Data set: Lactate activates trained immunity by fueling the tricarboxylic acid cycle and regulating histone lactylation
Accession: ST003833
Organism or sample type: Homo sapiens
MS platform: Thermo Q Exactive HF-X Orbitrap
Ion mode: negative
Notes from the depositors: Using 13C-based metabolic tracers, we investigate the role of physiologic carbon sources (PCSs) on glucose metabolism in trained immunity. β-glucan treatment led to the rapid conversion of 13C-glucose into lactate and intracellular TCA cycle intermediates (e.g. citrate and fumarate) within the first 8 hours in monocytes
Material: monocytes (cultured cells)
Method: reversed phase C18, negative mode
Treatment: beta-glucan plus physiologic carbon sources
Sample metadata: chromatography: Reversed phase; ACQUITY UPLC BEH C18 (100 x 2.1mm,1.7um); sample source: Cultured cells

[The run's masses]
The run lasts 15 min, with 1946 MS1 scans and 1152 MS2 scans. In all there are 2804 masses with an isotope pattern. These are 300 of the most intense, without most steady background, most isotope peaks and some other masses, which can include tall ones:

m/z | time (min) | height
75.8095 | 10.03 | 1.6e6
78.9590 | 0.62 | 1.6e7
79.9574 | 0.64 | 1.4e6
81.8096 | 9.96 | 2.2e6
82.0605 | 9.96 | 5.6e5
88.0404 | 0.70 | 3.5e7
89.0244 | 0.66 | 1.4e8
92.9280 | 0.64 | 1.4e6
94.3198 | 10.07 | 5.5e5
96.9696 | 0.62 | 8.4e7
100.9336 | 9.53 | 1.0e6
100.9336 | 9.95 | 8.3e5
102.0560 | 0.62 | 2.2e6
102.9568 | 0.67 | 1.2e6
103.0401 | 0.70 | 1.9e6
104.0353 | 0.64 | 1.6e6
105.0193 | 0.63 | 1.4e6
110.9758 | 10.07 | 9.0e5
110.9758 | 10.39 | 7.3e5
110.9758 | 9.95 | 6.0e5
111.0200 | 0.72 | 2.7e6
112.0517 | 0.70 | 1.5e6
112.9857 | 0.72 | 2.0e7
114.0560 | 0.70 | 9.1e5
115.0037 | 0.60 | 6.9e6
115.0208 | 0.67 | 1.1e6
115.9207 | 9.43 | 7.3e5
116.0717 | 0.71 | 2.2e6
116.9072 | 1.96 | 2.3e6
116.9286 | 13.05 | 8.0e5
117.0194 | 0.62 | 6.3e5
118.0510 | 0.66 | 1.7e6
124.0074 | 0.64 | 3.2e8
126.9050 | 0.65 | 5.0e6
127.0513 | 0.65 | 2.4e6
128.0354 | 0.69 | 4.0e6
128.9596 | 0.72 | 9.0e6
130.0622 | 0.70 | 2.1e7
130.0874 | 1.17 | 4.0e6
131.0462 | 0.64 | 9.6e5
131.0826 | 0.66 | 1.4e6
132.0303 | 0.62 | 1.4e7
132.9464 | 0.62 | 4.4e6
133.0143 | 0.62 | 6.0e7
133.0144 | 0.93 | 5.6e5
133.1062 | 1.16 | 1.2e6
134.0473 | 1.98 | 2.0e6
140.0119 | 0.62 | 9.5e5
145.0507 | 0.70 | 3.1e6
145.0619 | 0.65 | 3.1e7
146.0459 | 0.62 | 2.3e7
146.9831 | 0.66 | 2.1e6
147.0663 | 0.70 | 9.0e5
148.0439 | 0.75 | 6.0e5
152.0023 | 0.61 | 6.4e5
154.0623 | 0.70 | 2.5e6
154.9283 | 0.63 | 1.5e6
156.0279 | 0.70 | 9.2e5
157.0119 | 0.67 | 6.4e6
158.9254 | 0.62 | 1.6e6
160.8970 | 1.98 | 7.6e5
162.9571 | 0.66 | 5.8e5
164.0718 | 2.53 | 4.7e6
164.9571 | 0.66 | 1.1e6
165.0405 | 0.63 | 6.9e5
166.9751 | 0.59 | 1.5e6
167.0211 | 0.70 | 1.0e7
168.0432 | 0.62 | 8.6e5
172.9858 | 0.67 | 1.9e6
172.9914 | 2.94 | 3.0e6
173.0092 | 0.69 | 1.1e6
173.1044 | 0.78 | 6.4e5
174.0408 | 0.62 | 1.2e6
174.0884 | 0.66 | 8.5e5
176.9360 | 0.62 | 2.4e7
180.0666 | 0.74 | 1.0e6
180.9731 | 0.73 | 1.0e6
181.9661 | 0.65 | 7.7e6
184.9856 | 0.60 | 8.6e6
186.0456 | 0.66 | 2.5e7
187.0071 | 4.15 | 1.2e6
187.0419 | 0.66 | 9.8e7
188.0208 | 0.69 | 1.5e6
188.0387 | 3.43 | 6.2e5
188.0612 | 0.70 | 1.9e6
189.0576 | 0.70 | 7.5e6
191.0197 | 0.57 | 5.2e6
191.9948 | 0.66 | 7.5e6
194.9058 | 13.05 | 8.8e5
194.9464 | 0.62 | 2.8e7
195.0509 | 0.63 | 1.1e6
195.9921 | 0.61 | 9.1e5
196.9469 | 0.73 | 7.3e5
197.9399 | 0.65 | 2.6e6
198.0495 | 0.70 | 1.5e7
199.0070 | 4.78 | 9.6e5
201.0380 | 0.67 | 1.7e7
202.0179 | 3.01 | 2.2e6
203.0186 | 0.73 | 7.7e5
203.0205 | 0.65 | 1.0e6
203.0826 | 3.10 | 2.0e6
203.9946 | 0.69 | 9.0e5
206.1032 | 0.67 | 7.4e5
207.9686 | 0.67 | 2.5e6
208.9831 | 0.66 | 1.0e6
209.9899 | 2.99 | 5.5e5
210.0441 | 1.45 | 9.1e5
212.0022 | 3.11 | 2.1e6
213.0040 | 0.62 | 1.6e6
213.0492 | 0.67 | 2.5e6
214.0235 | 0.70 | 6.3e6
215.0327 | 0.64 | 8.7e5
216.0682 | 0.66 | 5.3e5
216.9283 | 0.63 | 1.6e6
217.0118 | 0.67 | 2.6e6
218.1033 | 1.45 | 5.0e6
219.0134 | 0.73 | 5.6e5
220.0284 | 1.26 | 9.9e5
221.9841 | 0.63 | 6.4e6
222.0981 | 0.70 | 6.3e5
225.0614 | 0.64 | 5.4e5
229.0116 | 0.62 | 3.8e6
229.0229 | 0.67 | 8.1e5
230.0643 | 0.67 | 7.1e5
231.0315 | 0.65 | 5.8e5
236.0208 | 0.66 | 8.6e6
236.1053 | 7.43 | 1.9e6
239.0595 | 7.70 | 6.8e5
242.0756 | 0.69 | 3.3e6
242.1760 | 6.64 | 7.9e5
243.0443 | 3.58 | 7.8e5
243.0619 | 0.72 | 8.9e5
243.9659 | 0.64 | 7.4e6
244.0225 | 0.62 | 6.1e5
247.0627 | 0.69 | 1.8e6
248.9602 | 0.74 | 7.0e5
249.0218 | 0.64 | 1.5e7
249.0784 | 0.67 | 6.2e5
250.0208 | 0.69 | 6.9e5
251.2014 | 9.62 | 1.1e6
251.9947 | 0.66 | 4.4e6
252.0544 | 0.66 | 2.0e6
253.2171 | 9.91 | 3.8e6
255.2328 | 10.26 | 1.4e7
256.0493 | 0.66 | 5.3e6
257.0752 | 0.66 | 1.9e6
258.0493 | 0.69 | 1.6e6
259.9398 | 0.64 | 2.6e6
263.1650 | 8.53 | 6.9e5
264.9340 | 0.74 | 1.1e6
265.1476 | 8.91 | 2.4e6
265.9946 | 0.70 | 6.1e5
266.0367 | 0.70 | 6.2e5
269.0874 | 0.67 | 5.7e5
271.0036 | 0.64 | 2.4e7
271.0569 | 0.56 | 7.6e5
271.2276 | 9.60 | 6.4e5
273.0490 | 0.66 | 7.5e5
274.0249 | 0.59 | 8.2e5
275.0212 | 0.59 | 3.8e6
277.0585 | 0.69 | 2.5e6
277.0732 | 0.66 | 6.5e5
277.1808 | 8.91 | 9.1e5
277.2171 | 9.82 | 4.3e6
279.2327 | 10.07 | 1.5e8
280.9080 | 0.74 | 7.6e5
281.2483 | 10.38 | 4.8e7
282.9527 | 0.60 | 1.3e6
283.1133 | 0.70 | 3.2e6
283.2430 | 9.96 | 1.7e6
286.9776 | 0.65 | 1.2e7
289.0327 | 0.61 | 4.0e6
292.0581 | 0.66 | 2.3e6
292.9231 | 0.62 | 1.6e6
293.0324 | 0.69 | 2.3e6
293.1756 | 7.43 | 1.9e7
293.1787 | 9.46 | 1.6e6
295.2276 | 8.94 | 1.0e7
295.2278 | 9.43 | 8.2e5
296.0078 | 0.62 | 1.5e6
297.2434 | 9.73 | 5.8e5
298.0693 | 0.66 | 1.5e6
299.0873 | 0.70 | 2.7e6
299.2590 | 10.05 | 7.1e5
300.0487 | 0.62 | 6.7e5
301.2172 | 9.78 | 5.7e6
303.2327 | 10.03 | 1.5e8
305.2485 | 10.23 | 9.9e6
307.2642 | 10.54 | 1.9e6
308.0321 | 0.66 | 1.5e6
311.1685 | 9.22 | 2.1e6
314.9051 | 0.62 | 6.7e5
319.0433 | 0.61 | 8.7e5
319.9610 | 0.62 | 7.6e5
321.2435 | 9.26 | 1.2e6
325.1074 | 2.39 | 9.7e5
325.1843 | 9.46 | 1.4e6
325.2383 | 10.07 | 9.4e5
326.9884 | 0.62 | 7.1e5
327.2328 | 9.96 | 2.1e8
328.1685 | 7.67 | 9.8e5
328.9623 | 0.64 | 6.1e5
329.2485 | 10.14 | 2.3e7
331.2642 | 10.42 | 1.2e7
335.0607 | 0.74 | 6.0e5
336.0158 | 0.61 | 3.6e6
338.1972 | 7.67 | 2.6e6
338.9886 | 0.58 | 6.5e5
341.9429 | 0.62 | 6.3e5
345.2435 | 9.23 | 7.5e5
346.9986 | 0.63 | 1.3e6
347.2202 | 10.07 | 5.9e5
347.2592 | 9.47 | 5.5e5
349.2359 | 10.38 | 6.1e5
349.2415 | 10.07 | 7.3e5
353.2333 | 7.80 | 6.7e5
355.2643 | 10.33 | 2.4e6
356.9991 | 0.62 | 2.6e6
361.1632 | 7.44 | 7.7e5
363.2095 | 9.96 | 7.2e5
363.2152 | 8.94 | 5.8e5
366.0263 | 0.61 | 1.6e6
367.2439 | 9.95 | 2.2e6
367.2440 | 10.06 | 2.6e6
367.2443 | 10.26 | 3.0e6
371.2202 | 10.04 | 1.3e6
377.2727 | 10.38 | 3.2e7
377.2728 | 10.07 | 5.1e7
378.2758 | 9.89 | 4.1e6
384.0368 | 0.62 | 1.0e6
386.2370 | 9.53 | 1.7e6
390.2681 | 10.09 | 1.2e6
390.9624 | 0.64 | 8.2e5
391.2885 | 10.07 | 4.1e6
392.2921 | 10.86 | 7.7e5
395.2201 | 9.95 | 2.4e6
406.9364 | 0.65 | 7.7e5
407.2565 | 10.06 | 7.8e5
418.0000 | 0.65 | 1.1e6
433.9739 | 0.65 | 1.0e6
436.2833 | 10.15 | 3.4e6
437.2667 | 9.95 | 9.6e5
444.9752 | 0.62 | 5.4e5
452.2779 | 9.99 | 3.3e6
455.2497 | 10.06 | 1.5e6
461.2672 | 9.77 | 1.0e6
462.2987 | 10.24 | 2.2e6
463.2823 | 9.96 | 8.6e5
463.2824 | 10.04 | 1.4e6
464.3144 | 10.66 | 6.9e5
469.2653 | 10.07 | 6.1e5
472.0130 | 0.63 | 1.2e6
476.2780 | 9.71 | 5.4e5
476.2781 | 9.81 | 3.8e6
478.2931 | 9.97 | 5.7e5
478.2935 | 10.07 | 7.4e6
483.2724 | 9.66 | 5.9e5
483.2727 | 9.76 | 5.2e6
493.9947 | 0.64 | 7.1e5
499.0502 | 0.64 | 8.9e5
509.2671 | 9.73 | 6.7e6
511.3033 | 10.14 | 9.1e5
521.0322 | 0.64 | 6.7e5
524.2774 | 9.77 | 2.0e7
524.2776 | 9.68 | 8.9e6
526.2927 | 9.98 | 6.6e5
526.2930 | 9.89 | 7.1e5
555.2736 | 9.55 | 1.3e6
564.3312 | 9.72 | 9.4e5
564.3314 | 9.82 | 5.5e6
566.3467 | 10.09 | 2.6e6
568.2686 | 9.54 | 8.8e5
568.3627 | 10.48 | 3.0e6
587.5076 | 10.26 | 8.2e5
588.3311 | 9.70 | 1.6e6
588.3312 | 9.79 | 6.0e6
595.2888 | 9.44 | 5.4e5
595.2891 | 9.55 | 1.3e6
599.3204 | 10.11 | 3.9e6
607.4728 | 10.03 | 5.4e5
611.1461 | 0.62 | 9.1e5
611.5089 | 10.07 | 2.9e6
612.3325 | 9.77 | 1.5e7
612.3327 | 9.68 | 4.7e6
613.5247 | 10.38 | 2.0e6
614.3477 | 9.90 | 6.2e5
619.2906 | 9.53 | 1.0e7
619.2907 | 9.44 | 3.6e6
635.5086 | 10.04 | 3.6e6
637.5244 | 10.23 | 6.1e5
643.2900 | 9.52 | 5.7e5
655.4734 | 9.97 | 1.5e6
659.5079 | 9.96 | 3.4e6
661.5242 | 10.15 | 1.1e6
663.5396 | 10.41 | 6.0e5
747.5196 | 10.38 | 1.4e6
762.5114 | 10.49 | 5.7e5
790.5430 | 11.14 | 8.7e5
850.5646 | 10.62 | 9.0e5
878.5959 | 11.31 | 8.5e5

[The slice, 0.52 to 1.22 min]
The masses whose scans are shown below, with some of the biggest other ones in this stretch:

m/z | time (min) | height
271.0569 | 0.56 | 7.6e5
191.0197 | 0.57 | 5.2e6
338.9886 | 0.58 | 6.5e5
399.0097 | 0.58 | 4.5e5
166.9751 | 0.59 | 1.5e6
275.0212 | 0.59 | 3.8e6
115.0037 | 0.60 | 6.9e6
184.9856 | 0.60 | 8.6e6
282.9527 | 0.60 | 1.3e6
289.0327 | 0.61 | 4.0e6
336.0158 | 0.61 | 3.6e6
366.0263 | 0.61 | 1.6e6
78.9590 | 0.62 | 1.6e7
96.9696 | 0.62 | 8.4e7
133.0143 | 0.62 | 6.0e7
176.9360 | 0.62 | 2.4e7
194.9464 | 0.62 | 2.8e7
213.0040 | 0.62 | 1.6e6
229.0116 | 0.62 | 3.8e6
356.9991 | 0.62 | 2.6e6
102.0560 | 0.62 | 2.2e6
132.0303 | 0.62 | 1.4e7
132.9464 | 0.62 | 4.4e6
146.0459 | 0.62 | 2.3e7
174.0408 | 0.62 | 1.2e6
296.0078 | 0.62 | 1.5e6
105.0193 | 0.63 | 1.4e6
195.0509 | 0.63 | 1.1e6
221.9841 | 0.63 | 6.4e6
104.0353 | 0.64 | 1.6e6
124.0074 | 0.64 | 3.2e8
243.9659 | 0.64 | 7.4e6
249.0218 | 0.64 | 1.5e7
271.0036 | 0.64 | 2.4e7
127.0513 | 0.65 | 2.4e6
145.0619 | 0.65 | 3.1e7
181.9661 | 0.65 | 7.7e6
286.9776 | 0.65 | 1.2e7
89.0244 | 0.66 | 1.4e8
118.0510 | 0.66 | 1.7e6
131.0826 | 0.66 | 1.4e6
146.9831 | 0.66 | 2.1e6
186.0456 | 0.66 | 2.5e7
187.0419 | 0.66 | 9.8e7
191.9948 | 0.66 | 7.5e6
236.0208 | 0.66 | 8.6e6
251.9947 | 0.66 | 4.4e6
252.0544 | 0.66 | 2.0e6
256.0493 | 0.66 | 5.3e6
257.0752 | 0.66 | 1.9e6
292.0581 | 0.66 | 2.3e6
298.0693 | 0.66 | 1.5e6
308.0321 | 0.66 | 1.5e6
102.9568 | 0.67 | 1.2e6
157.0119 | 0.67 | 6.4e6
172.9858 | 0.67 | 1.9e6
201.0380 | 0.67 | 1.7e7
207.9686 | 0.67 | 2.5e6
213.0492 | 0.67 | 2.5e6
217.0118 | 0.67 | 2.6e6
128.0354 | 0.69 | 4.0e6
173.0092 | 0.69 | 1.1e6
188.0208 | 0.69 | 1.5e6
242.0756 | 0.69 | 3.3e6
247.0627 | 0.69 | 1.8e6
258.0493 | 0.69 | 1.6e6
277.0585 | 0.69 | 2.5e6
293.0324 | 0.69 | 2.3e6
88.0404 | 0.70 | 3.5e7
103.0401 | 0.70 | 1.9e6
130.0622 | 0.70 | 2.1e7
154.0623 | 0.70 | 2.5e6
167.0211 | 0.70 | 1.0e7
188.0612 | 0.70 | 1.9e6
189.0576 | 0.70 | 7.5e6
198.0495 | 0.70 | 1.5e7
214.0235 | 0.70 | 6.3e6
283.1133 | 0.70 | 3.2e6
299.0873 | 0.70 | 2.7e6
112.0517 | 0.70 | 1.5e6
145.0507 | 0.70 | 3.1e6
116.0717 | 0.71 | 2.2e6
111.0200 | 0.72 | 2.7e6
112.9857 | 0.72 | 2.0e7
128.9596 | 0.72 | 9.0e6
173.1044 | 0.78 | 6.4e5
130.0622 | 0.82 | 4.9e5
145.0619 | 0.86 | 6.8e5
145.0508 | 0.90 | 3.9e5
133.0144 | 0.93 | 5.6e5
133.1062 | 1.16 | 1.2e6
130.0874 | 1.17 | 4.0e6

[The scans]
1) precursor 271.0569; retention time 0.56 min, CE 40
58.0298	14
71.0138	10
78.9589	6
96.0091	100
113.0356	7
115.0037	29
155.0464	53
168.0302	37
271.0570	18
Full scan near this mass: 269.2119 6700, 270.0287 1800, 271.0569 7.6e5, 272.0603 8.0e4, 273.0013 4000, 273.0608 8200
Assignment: The ion is C10H11N2O7-. Confidence 0.99. Likely class: Carboxylic acids and derivatives.
Fragment ions:
  58.0298 C2H4NO-
  71.0138 C3H3O2-
  96.0091 C4H2NO2- loss of C6H9NO5
  113.0356 C4H5N2O2- loss of C6H6O5
  115.0037 C4H3O4- loss of C6H8N2O3
  155.0464 C6H7N2O3- loss of C4H4O4
  168.0302 C7H6NO4- loss of C3H5NO3
  271.0570 C10H11N2O7- precursor

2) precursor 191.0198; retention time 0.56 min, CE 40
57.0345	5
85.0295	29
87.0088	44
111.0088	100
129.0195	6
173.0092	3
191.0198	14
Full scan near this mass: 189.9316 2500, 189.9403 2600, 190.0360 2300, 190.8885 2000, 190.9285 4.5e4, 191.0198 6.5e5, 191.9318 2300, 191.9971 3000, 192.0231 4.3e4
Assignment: Neutral formula C6H8O7 ([M-H]-); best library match Citric acid, SMILES O=C(O)CC(O)(CC(=O)O)C(=O)O. Compound class: Organic acids and derivatives > Carboxylic acids and derivatives.
Fragment ions:
  57.0345 C3H5O- loss of C3H2O6
  85.0295 C4H5O2- loss of C2H2O5
  87.0088 C3H3O3- loss of C3H4O4
  111.0088 C5H3O3- loss of CH4O4
  129.0195 C5H5O4- loss of CH2O3
  173.0092 C6H5O6- loss of H2O
  191.0198 C6H7O7- precursor

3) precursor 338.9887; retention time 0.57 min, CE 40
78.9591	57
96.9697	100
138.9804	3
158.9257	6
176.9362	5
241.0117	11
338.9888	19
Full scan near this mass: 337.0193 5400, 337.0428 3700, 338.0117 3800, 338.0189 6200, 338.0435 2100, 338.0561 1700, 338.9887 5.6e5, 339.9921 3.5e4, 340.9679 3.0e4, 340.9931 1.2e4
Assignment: Ion C6H13O12P2-, likely [M-H]- of C6H14O12P2; structure open. Confidence 0.99.
Fragment ions:
  78.9591 O3P-
  96.9697 H2O4P-
  241.0117 C6H10O8P- loss of H3PO4
  338.9888 C6H13O12P2- precursor

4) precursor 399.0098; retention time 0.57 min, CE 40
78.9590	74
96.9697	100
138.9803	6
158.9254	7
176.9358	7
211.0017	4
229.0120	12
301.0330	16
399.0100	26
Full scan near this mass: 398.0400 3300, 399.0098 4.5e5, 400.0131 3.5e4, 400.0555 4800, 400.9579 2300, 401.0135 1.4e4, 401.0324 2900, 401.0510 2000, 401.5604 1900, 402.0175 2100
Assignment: Ion C8H17O14P2-, likely [M-H]- of C8H18O14P2; structure open. Confidence 0.97. Likely class: Organooxygen compounds.
Fragment ions:
  78.9590 O3P-
  96.9697 H2O4P-
  138.9803 C2H4O5P-
  229.0120 C5H10O8P- loss of C3H7O6P
  301.0330 C8H14O10P- loss of H3PO4
  399.0100 C8H17O14P2- precursor
Structure candidates for C8H18O14P2 [M-H]-, most likely first:
  O=C(C(O)C(O)COP(=O)(O)O)C(O)C(O)C(O)COP(=O)(O)O (in silico) (0.19)
  O=P(O)(O)OCC(O)C(O)C1OC(OP(=O)(O)O)C(O)C(O)C1O (0.04)
  none of these (0.77)

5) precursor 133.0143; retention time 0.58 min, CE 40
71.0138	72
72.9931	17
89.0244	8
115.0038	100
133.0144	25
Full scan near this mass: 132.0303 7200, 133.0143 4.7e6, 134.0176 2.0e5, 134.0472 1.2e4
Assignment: The ion is C4H5O5-. Confidence 1.00. Likely class: Hydroxy acids and derivatives.
Fragment ions:
  71.0138 C3H3O2- loss of CH2O3
  72.9931 C2HO3- loss of C2H4O2
  89.0244 C3H5O3- loss of CO2
  115.0038 C4H3O4- loss of H2O
  133.0144 C4H5O5- precursor

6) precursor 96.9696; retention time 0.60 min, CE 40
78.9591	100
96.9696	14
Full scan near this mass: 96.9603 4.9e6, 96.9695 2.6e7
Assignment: The ion is H2O4P-. Possibly formed in the source. Confidence 0.98.
Fragment ions:
  78.9591 O3P- loss of H2O
  96.9696 H2O4P- precursor

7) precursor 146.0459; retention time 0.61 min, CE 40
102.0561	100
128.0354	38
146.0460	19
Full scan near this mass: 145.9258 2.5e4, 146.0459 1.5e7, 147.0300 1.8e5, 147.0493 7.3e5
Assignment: C5H9NO4, seen as [M-H]-; assigned to glutamic acid, NC(CCC(=O)O)C(=O)O. Confidence 0.96. Likely class: Carboxylic acids and derivatives.
Fragment ions:
  102.0561 C4H8NO2- loss of CO2
  128.0354 C5H6NO3- loss of H2O
  146.0460 C5H8NO4- precursor
Structure candidates for C5H9NO4 [M-H]-, most likely first:
  glutamic acid, NC(CCC(=O)O)C(=O)O (0.96)
  none of these (0.04)

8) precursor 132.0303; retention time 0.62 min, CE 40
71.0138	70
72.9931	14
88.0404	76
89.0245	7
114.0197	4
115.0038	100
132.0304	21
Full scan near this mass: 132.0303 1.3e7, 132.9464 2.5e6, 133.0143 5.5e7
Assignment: The ion is C4H6NO4-. Confidence 1.00. Likely class: Carboxylic acids and derivatives.
Fragment ions:
  71.0138 C3H3O2- loss of CH3NO2
  72.9931 C2HO3- loss of C2H5NO
  88.0404 C3H6NO2- loss of CO2
  89.0245 C3H5O3- loss of HNCO
  114.0197 C4H4NO3- loss of H2O
  115.0038 C4H3O4- loss of NH3
  132.0304 C4H6NO4- precursor

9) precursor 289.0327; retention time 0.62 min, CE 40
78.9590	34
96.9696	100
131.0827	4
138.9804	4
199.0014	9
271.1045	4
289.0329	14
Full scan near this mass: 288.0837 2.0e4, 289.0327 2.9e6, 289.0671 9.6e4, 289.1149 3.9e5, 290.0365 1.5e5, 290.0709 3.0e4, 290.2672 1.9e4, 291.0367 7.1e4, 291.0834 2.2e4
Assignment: Ion C7H14O10P-, likely [M-H]- of C7H15O10P; structure open. Confidence 1.00. Likely class: Organooxygen compounds.
Fragment ions:
  78.9590 O3P-
  96.9696 H2O4P- loss of C7H12O6
  199.0014 C4H8O7P- loss of C3H6O3
  289.0329 C7H14O10P- precursor
Structure candidates for C7H15O10P [M-H]-, most likely first:
  Sedoheptulose 7-phosphate, O=C(CO)C(O)C(O)C(O)C(O)COP(=O)(O)O (0.49)
  O=P(O)(O)OCC1OC(O)(CO)C(O)C(O)C1O (0.04)
  none of these (0.47)

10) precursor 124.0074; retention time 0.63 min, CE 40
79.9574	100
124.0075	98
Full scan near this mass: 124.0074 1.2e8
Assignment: Taurine, NCCS(=O)(=O)O or a close isomer (C2H7NO3S, [M-H]-). Confidence 0.96. Likely class: Organic sulfonic acids and derivatives.
Structure candidates for C2H7NO3S [M-H]-, most likely first:
  Taurine, NCCS(=O)(=O)O (0.31)
  none of these (0.69)

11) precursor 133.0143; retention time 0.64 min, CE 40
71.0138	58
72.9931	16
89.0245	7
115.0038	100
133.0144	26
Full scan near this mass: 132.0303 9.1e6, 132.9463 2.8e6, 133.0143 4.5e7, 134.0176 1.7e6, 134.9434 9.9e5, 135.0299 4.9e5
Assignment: Malic acid, C4H6O5, [M-H]-, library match (level 2). SMILES OC(=O)C(O)CC(=O)O. Belongs to Organic acids and derivatives > Hydroxy acids and derivatives.
Fragment ions:
  71.0138 C3H3O2- loss of CH2O3
  72.9931 C2HO3- loss of C2H4O2
  89.0245 C3H5O3- loss of CO2
  115.0038 C4H3O4- loss of H2O
  133.0144 C4H5O5- precursor

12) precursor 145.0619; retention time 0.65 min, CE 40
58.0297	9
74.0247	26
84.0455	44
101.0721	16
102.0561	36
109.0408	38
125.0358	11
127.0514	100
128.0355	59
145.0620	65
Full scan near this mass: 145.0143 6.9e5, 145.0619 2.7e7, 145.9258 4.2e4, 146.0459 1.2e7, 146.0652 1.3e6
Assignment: [M-H]- of Glutamine (C5H10N2O3); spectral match. NC(=O)CCC(N)C(=O)O The spectrum does not separate it from Ala-gly (CC(N)C(=O)NCC(=O)O).
Fragment ions:
  58.0297 C2H4NO- loss of C3H5NO2
  74.0247 C2H4NO2- loss of C3H5NO
  84.0455 C4H6NO- loss of CH3NO2
  101.0721 C4H9N2O- loss of CO2
  102.0561 C4H8NO2- loss of HNCO
  109.0408 C5H5N2O- loss of 2 H2O
  127.0514 C5H7N2O2- loss of H2O
  128.0355 C5H6NO3- loss of NH3
  145.0620 C5H9N2O3- precursor

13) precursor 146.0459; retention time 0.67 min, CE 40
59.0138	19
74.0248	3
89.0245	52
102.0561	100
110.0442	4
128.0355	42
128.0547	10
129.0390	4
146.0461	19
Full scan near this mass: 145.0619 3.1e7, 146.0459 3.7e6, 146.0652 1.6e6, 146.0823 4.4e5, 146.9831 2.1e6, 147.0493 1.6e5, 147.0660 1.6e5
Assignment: C5H9NO4, seen as [M-H]-; assigned to glutamic acid, NC(CCC(=O)O)C(=O)O. Confidence 0.90.
Fragment ions:
  59.0138 C2H3O2- acetate or sugar cross-ring ion
  89.0245 C3H5O3- loss of C2H3NO
  102.0561 C4H8NO2- loss of CO2
  128.0355 C5H6NO3- loss of H2O
  146.0461 C5H8NO4- precursor
Structure candidates for C5H9NO4 [M-H]-, most likely first:
  glutamic acid, NC(CCC(=O)O)C(=O)O (0.90)
  none of these (0.10)

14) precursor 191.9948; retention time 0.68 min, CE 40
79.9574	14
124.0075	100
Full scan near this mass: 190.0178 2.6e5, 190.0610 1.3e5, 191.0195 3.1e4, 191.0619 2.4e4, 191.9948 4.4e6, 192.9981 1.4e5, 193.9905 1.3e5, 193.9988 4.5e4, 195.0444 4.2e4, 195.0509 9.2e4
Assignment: Comes out with scan 10, and together they fit one molecule, C2H7NO3S, as [M-H]- there and [M-H+HCOONa]- here. C2H7NO3S, seen as [M-H+HCOONa]-; assigned to Taurine, NCCS(=O)(=O)O. Confidence 0.90. Likely class: Organic sulfonic acids and derivatives. Another ion of the same compound would help confirm this.
Fragment ions:
  124.0075 C2H6NO3S- taurine

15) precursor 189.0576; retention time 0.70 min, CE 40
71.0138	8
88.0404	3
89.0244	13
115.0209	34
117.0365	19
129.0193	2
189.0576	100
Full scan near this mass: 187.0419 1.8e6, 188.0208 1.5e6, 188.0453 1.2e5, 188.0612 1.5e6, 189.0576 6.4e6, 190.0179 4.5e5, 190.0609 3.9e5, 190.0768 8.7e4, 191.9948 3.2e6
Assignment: No annotation.

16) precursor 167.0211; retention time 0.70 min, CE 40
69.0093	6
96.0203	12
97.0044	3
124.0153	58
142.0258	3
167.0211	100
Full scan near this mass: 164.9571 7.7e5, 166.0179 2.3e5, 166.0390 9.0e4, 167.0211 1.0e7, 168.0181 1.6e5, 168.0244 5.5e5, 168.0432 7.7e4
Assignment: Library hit: Uric acid; C5H4N4O3; [M-H]-; O=c1[nH]c(=O)c2[nH]c(=O)[nH]c2[nH]1.
Fragment ions:
  69.0093 C2HN2O- loss of C3H2N2O2
  96.0203 C3H2N3O- loss of C2HNO2
  97.0044 C3HN2O2- loss of C2H2N2O
  124.0153 C4H2N3O2- loss of HNCO
  167.0211 C5H3N4O3- precursor

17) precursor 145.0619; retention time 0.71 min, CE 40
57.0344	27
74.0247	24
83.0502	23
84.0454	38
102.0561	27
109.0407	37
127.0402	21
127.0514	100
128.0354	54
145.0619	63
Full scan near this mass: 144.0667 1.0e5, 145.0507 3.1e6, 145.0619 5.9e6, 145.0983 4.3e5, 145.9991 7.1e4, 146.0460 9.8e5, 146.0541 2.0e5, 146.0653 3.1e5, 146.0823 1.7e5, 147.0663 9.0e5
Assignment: The ion is C5H9N2O3-. Confidence 1.00. Likely class: Carboxylic acids and derivatives.
Fragment ions:
  57.0344 C3H5O- loss of C2H4N2O2
  74.0247 C2H4NO2- loss of C3H5NO
  84.0454 C4H6NO- loss of CH3NO2
  102.0561 C4H8NO2- loss of HNCO
  109.0407 C5H5N2O- loss of 2 H2O
  127.0514 C5H7N2O2- loss of H2O
  128.0354 C5H6NO3- loss of NH3
  145.0619 C5H9N2O3- precursor

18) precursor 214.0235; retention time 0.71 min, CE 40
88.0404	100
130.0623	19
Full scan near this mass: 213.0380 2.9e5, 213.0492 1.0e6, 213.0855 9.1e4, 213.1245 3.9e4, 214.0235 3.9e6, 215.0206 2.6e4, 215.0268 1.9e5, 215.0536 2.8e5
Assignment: Candidate ion formulas, none certain: C3H9N3O6P-, score 0.11.

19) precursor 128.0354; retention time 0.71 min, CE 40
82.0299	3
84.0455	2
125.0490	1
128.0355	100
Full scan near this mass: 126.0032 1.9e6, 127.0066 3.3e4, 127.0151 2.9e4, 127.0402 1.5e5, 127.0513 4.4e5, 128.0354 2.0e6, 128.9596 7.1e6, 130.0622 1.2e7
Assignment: The ion is C5H6NO3-. Confidence 0.99.
Fragment ions:
  82.0299 C4H4NO- loss of CH2O2
  84.0455 C4H6NO- loss of CO2
  128.0355 C5H6NO3- precursor

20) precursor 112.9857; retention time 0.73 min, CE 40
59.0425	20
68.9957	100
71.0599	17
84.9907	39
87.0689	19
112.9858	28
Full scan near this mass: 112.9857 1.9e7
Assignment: Ion C2F3O2-, likely [M-H]- of C2HF3O2; structure open. Confidence 0.98.
Fragment ions:
  68.9957 CF3- loss of CO2
  84.9907 CF3O- loss of CO
  112.9858 C2F3O2- precursor
Structure candidates for C2HF3O2 [M-H]-, most likely first:
  Trifluoroacetic acid, O=C(O)C(F)(F)F (0.39)
  2,2-difluoro-2-hydroxyacetyl fluoride, O=C(F)C(O)(F)F (0.24)
  difluoromethyl carbonofluoridate, O=C(F)OC(F)F (0.04)
  none of these (0.33)

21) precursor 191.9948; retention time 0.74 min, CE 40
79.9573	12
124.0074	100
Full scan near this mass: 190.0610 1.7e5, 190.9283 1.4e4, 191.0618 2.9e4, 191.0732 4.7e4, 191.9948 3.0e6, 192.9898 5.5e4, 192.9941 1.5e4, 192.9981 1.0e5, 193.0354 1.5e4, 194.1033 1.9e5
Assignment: Elutes with scan 10, and together they fit one molecule, C2H7NO3S, as [M-H]- there and [M-H+HCOONa]- here. C2H7NO3S, seen as [M-H+HCOONa]-; assigned to Taurine, NCCS(=O)(=O)O. Confidence 0.90. Likely class: Organic sulfonic acids and derivatives. Another ion of the same compound would help confirm this.
Fragment ions:
  124.0074 C2H6NO3S- taurine

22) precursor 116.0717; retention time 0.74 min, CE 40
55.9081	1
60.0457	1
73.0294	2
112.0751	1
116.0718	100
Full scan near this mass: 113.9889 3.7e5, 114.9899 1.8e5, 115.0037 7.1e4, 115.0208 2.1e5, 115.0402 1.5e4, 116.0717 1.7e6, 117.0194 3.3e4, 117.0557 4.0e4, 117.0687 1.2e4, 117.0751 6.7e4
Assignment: Ion C5H10NO2-, likely [M-H]- of C5H11NO2; structure open. Confidence 0.94.
Fragment ions:
  60.0457 C2H6NO- loss of C3H4O
  73.0294 C3H5O2- loss of C2H5N
  116.0718 C5H10NO2- precursor

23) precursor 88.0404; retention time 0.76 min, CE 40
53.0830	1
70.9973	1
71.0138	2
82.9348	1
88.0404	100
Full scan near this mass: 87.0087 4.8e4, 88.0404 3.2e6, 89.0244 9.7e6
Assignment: Ion C3H6NO2-, likely [M-H]- of C3H7NO2; structure open. Confidence 0.91.
Fragment ions:
  71.0138 C3H3O2- loss of NH3
  88.0404 C3H6NO2- precursor
Structure candidates for C3H7NO2 [M-H]-, most likely first:
  Lactamide, CC(O)C(N)=O (0.16)
  Alanine, CC(N)C(=O)O (0.12)
  2-amino-3-methyloxiran-2-ol, CC1OC1(N)O (0.06)
  none of these (0.66)

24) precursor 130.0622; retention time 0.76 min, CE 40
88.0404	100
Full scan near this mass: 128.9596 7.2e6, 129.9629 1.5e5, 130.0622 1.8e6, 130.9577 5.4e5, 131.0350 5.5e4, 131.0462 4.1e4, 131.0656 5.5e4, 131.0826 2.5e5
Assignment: The ion is C4H8N3O2-. Confidence 1.00.
Fragment ions:
  88.0404 C3H6NO2- loss of CH2N2
Structure candidates for C4H9N3O2 [M-H]-, most likely first:
  Creatine, CN(CC(=O)O)C(=N)N (0.11)
  none of these (0.89)

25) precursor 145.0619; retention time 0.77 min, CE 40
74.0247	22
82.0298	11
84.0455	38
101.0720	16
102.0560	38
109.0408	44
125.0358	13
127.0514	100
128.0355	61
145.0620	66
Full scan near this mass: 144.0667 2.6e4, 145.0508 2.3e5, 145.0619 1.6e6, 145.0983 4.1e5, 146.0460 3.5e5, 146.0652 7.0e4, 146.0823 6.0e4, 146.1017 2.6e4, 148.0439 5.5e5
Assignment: C5H10N2O3, seen as [M-H]-. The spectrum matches Glutamine, NC(=O)CCC(N)C(=O)O (MSI level 2). Could also be Ala-gly (CC(N)C(=O)NCC(=O)O).
Fragment ions:
  74.0247 C2H4NO2- loss of C3H5NO
  82.0298 C4H4NO- loss of CH5NO2
  84.0455 C4H6NO- loss of CH3NO2
  101.0720 C4H9N2O- loss of CO2
  102.0560 C4H8NO2- loss of HNCO
  109.0408 C5H5N2O- loss of 2 H2O
  127.0514 C5H7N2O2- loss of H2O
  128.0355 C5H6NO3- loss of NH3
  145.0620 C5H9N2O3- precursor

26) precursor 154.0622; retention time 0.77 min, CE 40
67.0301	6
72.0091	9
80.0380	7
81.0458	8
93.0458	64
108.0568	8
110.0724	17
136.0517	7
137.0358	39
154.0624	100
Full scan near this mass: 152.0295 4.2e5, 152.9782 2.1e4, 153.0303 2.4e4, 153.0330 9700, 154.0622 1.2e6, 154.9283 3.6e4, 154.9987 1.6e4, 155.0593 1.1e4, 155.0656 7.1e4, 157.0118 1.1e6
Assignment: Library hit: histidine; C6H9N3O2; [M-H]-; c1(CC(N)C(=O)O)c[nH]cn1. Belongs to Organic acids and derivatives > Carboxylic acids and derivatives.
Fragment ions:
  67.0301 C3H3N2- loss of C3H5NO2
  72.0091 C2H2NO2- loss of C4H6N2
  80.0380 C4H4N2-•
  81.0458 C4H5N2- from *Cc1c[nH]cn1
  93.0458 C5H5N2- loss of CH3NO2
  108.0568 C5H6N3- loss of CH2O2
  110.0724 C5H8N3- loss of CO2
  136.0517 C6H6N3O- loss of H2O
  137.0358 C6H5N2O2- loss of NH3
  154.0624 C6H8N3O2- precursor

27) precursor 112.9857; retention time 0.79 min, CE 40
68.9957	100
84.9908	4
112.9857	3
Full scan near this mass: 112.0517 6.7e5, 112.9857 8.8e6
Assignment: Ion C2F3O2-, likely [M-H]- of C2HF3O2; structure open. Confidence 0.99.
Fragment ions:
  68.9957 CF3- loss of CO2
  84.9908 CF3O- loss of CO
  112.9857 C2F3O2- precursor
Structure candidates for C2HF3O2 [M-H]-, most likely first:
  Trifluoroacetic acid, O=C(O)C(F)(F)F (0.49)
  2,2-difluoro-2-hydroxyacetyl fluoride, O=C(F)C(O)(F)F (0.13)
  fluoro 2,2-difluoroacetate, O=C(OF)C(F)F (0.04)
  none of these (0.34)

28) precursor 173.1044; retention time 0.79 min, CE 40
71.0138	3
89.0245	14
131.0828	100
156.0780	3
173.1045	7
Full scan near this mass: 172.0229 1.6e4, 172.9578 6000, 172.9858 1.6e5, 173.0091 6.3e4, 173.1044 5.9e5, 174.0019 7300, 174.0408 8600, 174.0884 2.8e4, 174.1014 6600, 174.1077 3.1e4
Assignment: Level 2: Arginine | C6H14N4O2 | [M-H]- | N=C(N)NCCCC(N)C(=O)O. Compound class: Organic acids and derivatives / Carboxylic acids and derivatives.
Fragment ions:
  131.0828 C5H11N2O2- loss of CH2N2
  156.0780 C6H10N3O2- loss of NH3
  173.1045 C6H13N4O2- precursor

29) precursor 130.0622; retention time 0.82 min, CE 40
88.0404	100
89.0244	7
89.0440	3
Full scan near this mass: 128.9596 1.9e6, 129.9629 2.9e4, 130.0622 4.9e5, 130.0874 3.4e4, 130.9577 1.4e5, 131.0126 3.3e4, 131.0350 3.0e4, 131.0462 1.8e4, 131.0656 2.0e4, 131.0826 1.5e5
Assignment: The ion is C4H8N3O2-. Confidence 1.00.
Fragment ions:
  88.0404 C3H6NO2- loss of CH2N2
Structure candidates for C4H9N3O2 [M-H]-, most likely first:
  Creatine, CN(CC(=O)O)C(=N)N (0.11)
  none of these (0.89)

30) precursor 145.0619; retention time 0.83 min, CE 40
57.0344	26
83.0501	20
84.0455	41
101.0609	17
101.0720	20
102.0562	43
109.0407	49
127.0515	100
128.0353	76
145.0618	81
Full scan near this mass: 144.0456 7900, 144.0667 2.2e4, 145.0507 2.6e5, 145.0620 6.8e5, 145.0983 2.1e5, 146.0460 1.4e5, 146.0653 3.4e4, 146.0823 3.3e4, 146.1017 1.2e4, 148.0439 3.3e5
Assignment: The ion is C5H9N2O3-. Confidence 1.00.
Fragment ions:
  57.0344 C3H5O- loss of C2H4N2O2
  84.0455 C4H6NO- loss of CH3NO2
  101.0720 C4H9N2O- loss of CO2
  102.0562 C4H8NO2- loss of HNCO
  109.0407 C5H5N2O- loss of 2 H2O
  127.0515 C5H7N2O2- loss of H2O
  128.0353 C5H6NO3- loss of NH3
  145.0618 C5H9N2O3- precursor

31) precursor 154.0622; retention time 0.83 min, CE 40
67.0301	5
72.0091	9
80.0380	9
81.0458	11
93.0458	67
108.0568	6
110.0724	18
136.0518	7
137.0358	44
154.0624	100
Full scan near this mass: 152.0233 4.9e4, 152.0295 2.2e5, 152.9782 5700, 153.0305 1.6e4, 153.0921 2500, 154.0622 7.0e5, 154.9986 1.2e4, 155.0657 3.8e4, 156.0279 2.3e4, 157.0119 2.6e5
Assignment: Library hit: histidine; C6H9N3O2; [M-H]-; NC(Cc1c[nH]cn1)C(=O)O. Compound class: Carboxylic acids and derivatives.
Fragment ions:
  67.0301 C3H3N2- loss of C3H5NO2
  72.0091 C2H2NO2- loss of C4H6N2
  80.0380 C4H4N2-•
  81.0458 C4H5N2- from *Cc1c[nH]cn1
  93.0458 C5H5N2- loss of CH3NO2
  108.0568 C5H6N3- loss of CH2O2
  110.0724 C5H8N3- loss of CO2
  136.0518 C6H6N3O- loss of H2O
  137.0358 C6H5N2O2- loss of NH3
  154.0624 C6H8N3O2- precursor

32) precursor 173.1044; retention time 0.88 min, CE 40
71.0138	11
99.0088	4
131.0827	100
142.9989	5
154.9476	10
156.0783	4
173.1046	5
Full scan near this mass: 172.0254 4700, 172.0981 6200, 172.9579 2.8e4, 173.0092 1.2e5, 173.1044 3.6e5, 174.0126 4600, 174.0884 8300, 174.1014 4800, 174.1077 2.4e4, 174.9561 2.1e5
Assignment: Ion C6H13N4O2-, likely [M-H]- of C6H14N4O2; structure open. Confidence 1.00. Likely class: Carboxylic acids and derivatives.
Fragment ions:
  71.0138 C3H3O2- loss of C3H10N4
  131.0827 C5H11N2O2- loss of CH2N2
  156.0783 C6H10N3O2- loss of NH3
  173.1046 C6H13N4O2- precursor
Structure candidates for C6H14N4O2 [M-H]-, most likely first:
  Arginine, NC(N)=NCCCC(N)C(=O)O (0.46)
  2-amino-4-[carbamimidoyl(methyl)amino]butanoic acid, CN(CCC(N)C(=O)O)C(=N)N (0.05)
  none of these (0.49)

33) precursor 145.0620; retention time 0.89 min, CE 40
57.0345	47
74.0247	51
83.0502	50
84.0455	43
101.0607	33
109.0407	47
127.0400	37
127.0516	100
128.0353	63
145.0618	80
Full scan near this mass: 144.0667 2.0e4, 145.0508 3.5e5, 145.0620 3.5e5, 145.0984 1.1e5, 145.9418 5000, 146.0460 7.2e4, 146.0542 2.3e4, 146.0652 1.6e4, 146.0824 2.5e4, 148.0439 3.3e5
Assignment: The ion is C5H9N2O3-. Confidence 1.00. Likely class: Carboxylic acids and derivatives.
Fragment ions:
  57.0345 C3H5O- loss of C2H4N2O2
  74.0247 C2H4NO2- loss of C3H5NO
  84.0455 C4H6NO- loss of CH3NO2
  109.0407 C5H5N2O- loss of 2 H2O
  127.0516 C5H7N2O2- loss of H2O
  128.0353 C5H6NO3- loss of NH3
  145.0618 C5H9N2O3- precursor

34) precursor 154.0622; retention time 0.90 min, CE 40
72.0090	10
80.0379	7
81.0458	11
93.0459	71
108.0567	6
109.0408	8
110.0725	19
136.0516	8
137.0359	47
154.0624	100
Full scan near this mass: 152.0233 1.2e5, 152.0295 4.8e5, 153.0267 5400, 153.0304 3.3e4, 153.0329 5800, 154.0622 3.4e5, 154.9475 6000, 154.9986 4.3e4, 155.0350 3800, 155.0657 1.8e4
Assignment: [M-H]-, C6H9N3O2, NC(Cc1c[nH]cn1)C(=O)O, histidine [level 2]. Compound class: Carboxylic acids and derivatives.
Fragment ions:
  72.0090 C2H2NO2- loss of C4H6N2
  80.0379 C4H4N2-•
  81.0458 C4H5N2- from *Cc1c[nH]cn1
  93.0459 C5H5N2- loss of CH3NO2
  108.0567 C5H6N3- loss of CH2O2
  109.0408 C5H5N2O- loss of CH3NO
  110.0725 C5H8N3- loss of CO2
  136.0516 C6H6N3O- loss of H2O
  137.0359 C6H5N2O2- loss of NH3
  154.0624 C6H8N3O2- precursor

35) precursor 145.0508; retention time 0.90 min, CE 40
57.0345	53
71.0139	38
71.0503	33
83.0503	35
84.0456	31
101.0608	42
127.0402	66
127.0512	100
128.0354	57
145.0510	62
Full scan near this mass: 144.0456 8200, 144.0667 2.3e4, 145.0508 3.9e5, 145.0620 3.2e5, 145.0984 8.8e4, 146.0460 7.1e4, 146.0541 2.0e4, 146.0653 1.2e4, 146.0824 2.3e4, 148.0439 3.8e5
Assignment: The ion is C6H9O4-. Confidence 1.00. The spectrum may be mixed.
Fragment ions:
  57.0345 C3H5O- loss of C3H4O3
  71.0139 C3H3O2- loss of C3H6O2
  71.0503 C4H7O- loss of C2H2O3
  83.0503 C5H7O- loss of CH2O3
  101.0608 C5H9O2- loss of CO2
  127.0402 C6H7O3- loss of H2O
  145.0510 C6H9O4- precursor

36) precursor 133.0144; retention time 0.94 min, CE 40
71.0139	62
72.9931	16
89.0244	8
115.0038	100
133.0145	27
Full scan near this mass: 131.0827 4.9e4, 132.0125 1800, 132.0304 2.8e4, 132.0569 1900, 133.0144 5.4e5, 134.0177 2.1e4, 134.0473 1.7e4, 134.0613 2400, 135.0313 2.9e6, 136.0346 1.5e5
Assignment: The ion is C4H5O5-. Confidence 1.00. Likely class: Hydroxy acids and derivatives.
Fragment ions:
  71.0139 C3H3O2- loss of CH2O3
  72.9931 C2HO3- loss of C2H4O2
  89.0244 C3H5O3- loss of CO2
  115.0038 C4H3O4- loss of H2O
  133.0145 C4H5O5- precursor

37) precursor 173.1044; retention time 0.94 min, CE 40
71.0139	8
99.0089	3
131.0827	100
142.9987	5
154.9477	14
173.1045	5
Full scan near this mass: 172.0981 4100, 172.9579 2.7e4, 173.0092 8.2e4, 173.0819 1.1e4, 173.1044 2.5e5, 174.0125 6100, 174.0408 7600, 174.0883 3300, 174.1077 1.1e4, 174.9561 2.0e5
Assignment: Ion C6H13N4O2-, likely [M-H]- of C6H14N4O2; structure open. Confidence 1.00. Likely class: Carboxylic acids and derivatives.
Fragment ions:
  71.0139 C3H3O2- loss of C3H10N4
  131.0827 C5H11N2O2- loss of CH2N2
  173.1045 C6H13N4O2- precursor
Structure candidates for C6H14N4O2 [M-H]-, most likely first:
  Arginine, NC(N)=NCCCC(N)C(=O)O (0.46)
  2-amino-4-[carbamimidoyl(methyl)amino]butanoic acid, CN(CCC(N)C(=O)O)C(=N)N (0.05)
  none of these (0.49)

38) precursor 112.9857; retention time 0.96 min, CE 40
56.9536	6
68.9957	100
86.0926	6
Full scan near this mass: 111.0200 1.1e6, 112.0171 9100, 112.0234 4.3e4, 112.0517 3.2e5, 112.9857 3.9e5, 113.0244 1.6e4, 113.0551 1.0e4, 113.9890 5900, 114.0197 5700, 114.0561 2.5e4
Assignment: [M-H]- of C2HF3O2; best candidate, uncertain: Trifluoroacetic acid, O=C(O)C(F)(F)F. Confidence 0.53.
Fragment ions:
  68.9957 CF3- loss of CO2
Structure candidates for C2HF3O2 [M-H]-, most likely first:
  Trifluoroacetic acid, O=C(O)C(F)(F)F (0.53)
  2,2-difluoro-2-hydroxyacetyl fluoride, O=C(F)C(O)(F)F (0.10)
  3,3,4-trifluorodioxetane, FC1OOC1(F)F (0.04)
  none of these (0.33)

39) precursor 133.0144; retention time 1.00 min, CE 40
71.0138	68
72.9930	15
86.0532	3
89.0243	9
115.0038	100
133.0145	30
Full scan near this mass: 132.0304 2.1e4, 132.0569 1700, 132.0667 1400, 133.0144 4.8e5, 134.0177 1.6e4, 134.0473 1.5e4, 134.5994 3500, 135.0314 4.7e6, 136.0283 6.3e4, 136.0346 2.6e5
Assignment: The ion is C4H5O5-. Confidence 1.00. Likely class: Hydroxy acids and derivatives.
Fragment ions:
  71.0138 C3H3O2- loss of CH2O3
  72.9930 C2HO3- loss of C2H4O2
  89.0243 C3H5O3- loss of CO2
  115.0038 C4H3O4- loss of H2O
  133.0145 C4H5O5- precursor

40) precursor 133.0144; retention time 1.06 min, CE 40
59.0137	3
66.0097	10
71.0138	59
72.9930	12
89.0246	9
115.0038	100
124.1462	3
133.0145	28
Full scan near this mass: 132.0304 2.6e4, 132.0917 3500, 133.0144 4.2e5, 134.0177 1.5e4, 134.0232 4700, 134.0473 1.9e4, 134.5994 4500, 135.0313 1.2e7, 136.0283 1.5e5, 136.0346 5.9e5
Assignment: The ion is C4H5O5-. Confidence 1.00. Likely class: Hydroxy acids and derivatives.
Fragment ions:
  71.0138 C3H3O2- loss of CH2O3
  72.9930 C2HO3- loss of C2H4O2
  89.0246 C3H5O3- loss of CO2
  115.0038 C4H3O4- loss of H2O
  133.0145 C4H5O5- precursor

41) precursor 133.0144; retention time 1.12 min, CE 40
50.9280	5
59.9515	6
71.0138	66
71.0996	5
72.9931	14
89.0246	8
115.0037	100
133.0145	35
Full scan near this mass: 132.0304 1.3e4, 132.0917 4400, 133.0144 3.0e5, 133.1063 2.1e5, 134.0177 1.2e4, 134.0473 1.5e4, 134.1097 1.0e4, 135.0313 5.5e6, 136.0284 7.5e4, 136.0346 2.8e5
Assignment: The ion is C4H5O5-. Confidence 1.00. Likely class: Hydroxy acids and derivatives.
Fragment ions:
  71.0138 C3H3O2- loss of CH2O3
  72.9931 C2HO3- loss of C2H4O2
  89.0246 C3H5O3- loss of CO2
  115.0037 C4H3O4- loss of H2O
  133.0145 C4H5O5- precursor

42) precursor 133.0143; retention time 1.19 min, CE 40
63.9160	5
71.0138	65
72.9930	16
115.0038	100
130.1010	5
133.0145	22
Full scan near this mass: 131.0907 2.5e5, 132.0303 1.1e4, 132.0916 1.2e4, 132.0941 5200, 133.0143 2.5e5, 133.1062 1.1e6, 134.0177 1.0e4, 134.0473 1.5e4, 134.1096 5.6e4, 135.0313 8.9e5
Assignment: The ion is C4H5O5-. Confidence 1.00.
Fragment ions:
  71.0138 C3H3O2- loss of CH2O3
  72.9930 C2HO3- loss of C2H4O2
  115.0038 C4H3O4- loss of H2O
  133.0145 C4H5O5- precursor

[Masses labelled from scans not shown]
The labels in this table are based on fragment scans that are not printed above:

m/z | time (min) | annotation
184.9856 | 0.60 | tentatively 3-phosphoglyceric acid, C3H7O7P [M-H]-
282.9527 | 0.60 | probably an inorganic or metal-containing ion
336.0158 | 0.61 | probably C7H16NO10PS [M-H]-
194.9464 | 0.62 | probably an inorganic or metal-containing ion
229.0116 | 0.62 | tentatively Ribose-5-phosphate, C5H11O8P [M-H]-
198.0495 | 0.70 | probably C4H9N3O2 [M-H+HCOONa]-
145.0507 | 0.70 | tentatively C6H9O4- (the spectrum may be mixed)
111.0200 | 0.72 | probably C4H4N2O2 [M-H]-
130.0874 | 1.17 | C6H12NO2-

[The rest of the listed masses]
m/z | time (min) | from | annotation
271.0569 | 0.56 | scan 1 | C10H11N2O7-
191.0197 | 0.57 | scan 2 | putatively Citric acid, C6H8O7 [M-H]-
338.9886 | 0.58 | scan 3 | probably C6H14O12P2 [M-H]-
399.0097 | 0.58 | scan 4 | probably C8H18O14P2 [M-H]-
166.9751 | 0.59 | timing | probably [M-H-H2O]- of the molecule that gives 184.9856 (tentatively 3-phosphoglyceric acid)
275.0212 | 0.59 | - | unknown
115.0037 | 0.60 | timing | probably [M-H-H2O]- of the molecule that gives 133.0143 (putatively Malic acid)
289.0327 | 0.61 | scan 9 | probably C7H15O10P [M-H]-
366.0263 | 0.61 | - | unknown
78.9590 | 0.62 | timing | probably an in-source fragment of the molecule that gives 96.9696 (H2O4P-)
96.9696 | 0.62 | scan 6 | probably H2O4P-
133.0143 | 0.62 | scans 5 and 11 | putatively Malic acid, C4H6O5 [M-H]-
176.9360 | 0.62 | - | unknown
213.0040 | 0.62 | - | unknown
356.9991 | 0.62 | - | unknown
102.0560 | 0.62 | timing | probably an in-source fragment of the molecule that gives 146.0459 (glutamic acid)
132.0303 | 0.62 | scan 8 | C4H6NO4-
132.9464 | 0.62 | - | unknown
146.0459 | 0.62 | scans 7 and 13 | glutamic acid, C5H9NO4 [M-H]-
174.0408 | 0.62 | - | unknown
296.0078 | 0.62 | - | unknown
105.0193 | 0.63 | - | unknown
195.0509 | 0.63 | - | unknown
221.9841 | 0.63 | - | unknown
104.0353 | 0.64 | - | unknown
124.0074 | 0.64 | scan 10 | Taurine or an isomer, C2H7NO3S [M-H]-
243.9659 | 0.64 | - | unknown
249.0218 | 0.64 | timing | probably [2M-H]- of the molecule that gives 124.0074 (Taurine or an isomer)
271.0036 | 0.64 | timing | probably [2M+Na-2H]- of the molecule that gives 124.0074 (Taurine or an isomer)
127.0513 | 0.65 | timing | probably [M-H-H2O]- of the molecule that gives 145.0619 (putatively Glutamine or an isomer)
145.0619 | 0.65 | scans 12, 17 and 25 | putatively Glutamine or an isomer, C5H10N2O3 [M-H]-
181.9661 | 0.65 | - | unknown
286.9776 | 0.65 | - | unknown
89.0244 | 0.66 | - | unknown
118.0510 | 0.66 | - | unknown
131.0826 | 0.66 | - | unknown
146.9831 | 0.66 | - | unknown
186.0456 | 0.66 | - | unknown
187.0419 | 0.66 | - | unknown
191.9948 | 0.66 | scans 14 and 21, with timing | probably [M-H+HCOONa]- of the molecule that gives 124.0074 (Taurine or an isomer)
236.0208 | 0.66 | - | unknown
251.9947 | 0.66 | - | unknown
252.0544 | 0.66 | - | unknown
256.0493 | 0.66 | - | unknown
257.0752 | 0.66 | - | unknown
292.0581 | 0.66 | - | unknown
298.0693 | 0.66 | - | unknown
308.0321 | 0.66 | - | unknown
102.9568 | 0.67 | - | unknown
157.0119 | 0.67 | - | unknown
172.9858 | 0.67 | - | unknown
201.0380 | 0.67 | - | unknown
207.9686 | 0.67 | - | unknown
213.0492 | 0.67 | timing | probably [M-H+HCOONa]- of the molecule that gives 145.0619 (putatively Glutamine or an isomer)
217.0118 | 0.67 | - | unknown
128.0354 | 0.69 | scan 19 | C5H6NO3-
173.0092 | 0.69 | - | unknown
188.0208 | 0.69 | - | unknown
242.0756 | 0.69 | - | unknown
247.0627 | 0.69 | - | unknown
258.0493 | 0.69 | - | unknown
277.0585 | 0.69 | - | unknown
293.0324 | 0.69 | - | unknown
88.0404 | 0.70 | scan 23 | probably C3H7NO2 [M-H]-
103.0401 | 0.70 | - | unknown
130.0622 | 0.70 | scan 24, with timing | probably [M-H]- of the molecule that gives 198.0495 (C4H9N3O2)
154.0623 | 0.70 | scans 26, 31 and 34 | putatively histidine, C6H9N3O2 [M-H]-
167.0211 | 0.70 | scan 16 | putatively Uric acid, C5H4N4O3 [M-H]-
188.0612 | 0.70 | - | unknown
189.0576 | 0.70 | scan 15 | unknown
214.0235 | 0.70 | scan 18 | unknown
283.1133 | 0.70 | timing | probably [2M+Na-2H]- of the molecule that gives 198.0495 (C4H9N3O2)
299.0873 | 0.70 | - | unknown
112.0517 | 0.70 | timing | probably [M-H-H2O]- of the molecule that gives 198.0495 (C4H9N3O2)
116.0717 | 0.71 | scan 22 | probably C5H11NO2 [M-H]-
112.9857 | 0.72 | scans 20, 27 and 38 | tentatively Trifluoroacetic acid, C2HF3O2 [M-H]-, usually a lab contaminant
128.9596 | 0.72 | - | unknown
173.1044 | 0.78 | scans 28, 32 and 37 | putatively Arginine, C6H14N4O2 [M-H]-
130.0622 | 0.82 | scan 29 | C4H8N3O2-
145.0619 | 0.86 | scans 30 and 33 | C5H9N2O3-
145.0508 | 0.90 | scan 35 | C6H9O4- (the spectrum may be mixed)
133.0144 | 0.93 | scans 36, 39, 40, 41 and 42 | C4H5O5-
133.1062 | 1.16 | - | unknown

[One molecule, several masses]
- At 0.60 min, 2 masses probably come from one molecule, tentatively 3-phosphoglyceric acid (C3H7O7P): 184.9856 [M-H]- and 166.9751 [M-H-H2O]-.
- At 0.62 min, 2 masses probably come from one molecule, putatively Malic acid (C4H6O5): 133.0143 [M-H]- and 115.0037 [M-H-H2O]-.
- At 0.62 min, 2 masses probably come from one molecule, glutamic acid (C5H9NO4): 146.0459 [M-H]- and 102.0560 fragment.
- At 0.64 min, 4 masses probably come from one molecule, Taurine or an isomer (C2H7NO3S): 124.0074 [M-H]-, 191.9948 [M-H+HCOONa]-, 249.0218 [2M-H]- and 271.0036 [2M+Na-2H]-.
- At 0.65 min, 3 masses probably come from one molecule, putatively Glutamine or an isomer (C5H10N2O3): 145.0619 [M-H]-, 213.0492 [M-H+HCOONa]- and 127.0513 [M-H-H2O]-.
- At 0.70 min, 4 masses probably come from one molecule, C4H9N3O2: 198.0495 [M-H+HCOONa]-, 130.0622 [M-H]-, 112.0517 [M-H-H2O]- and 283.1133 [2M+Na-2H]-.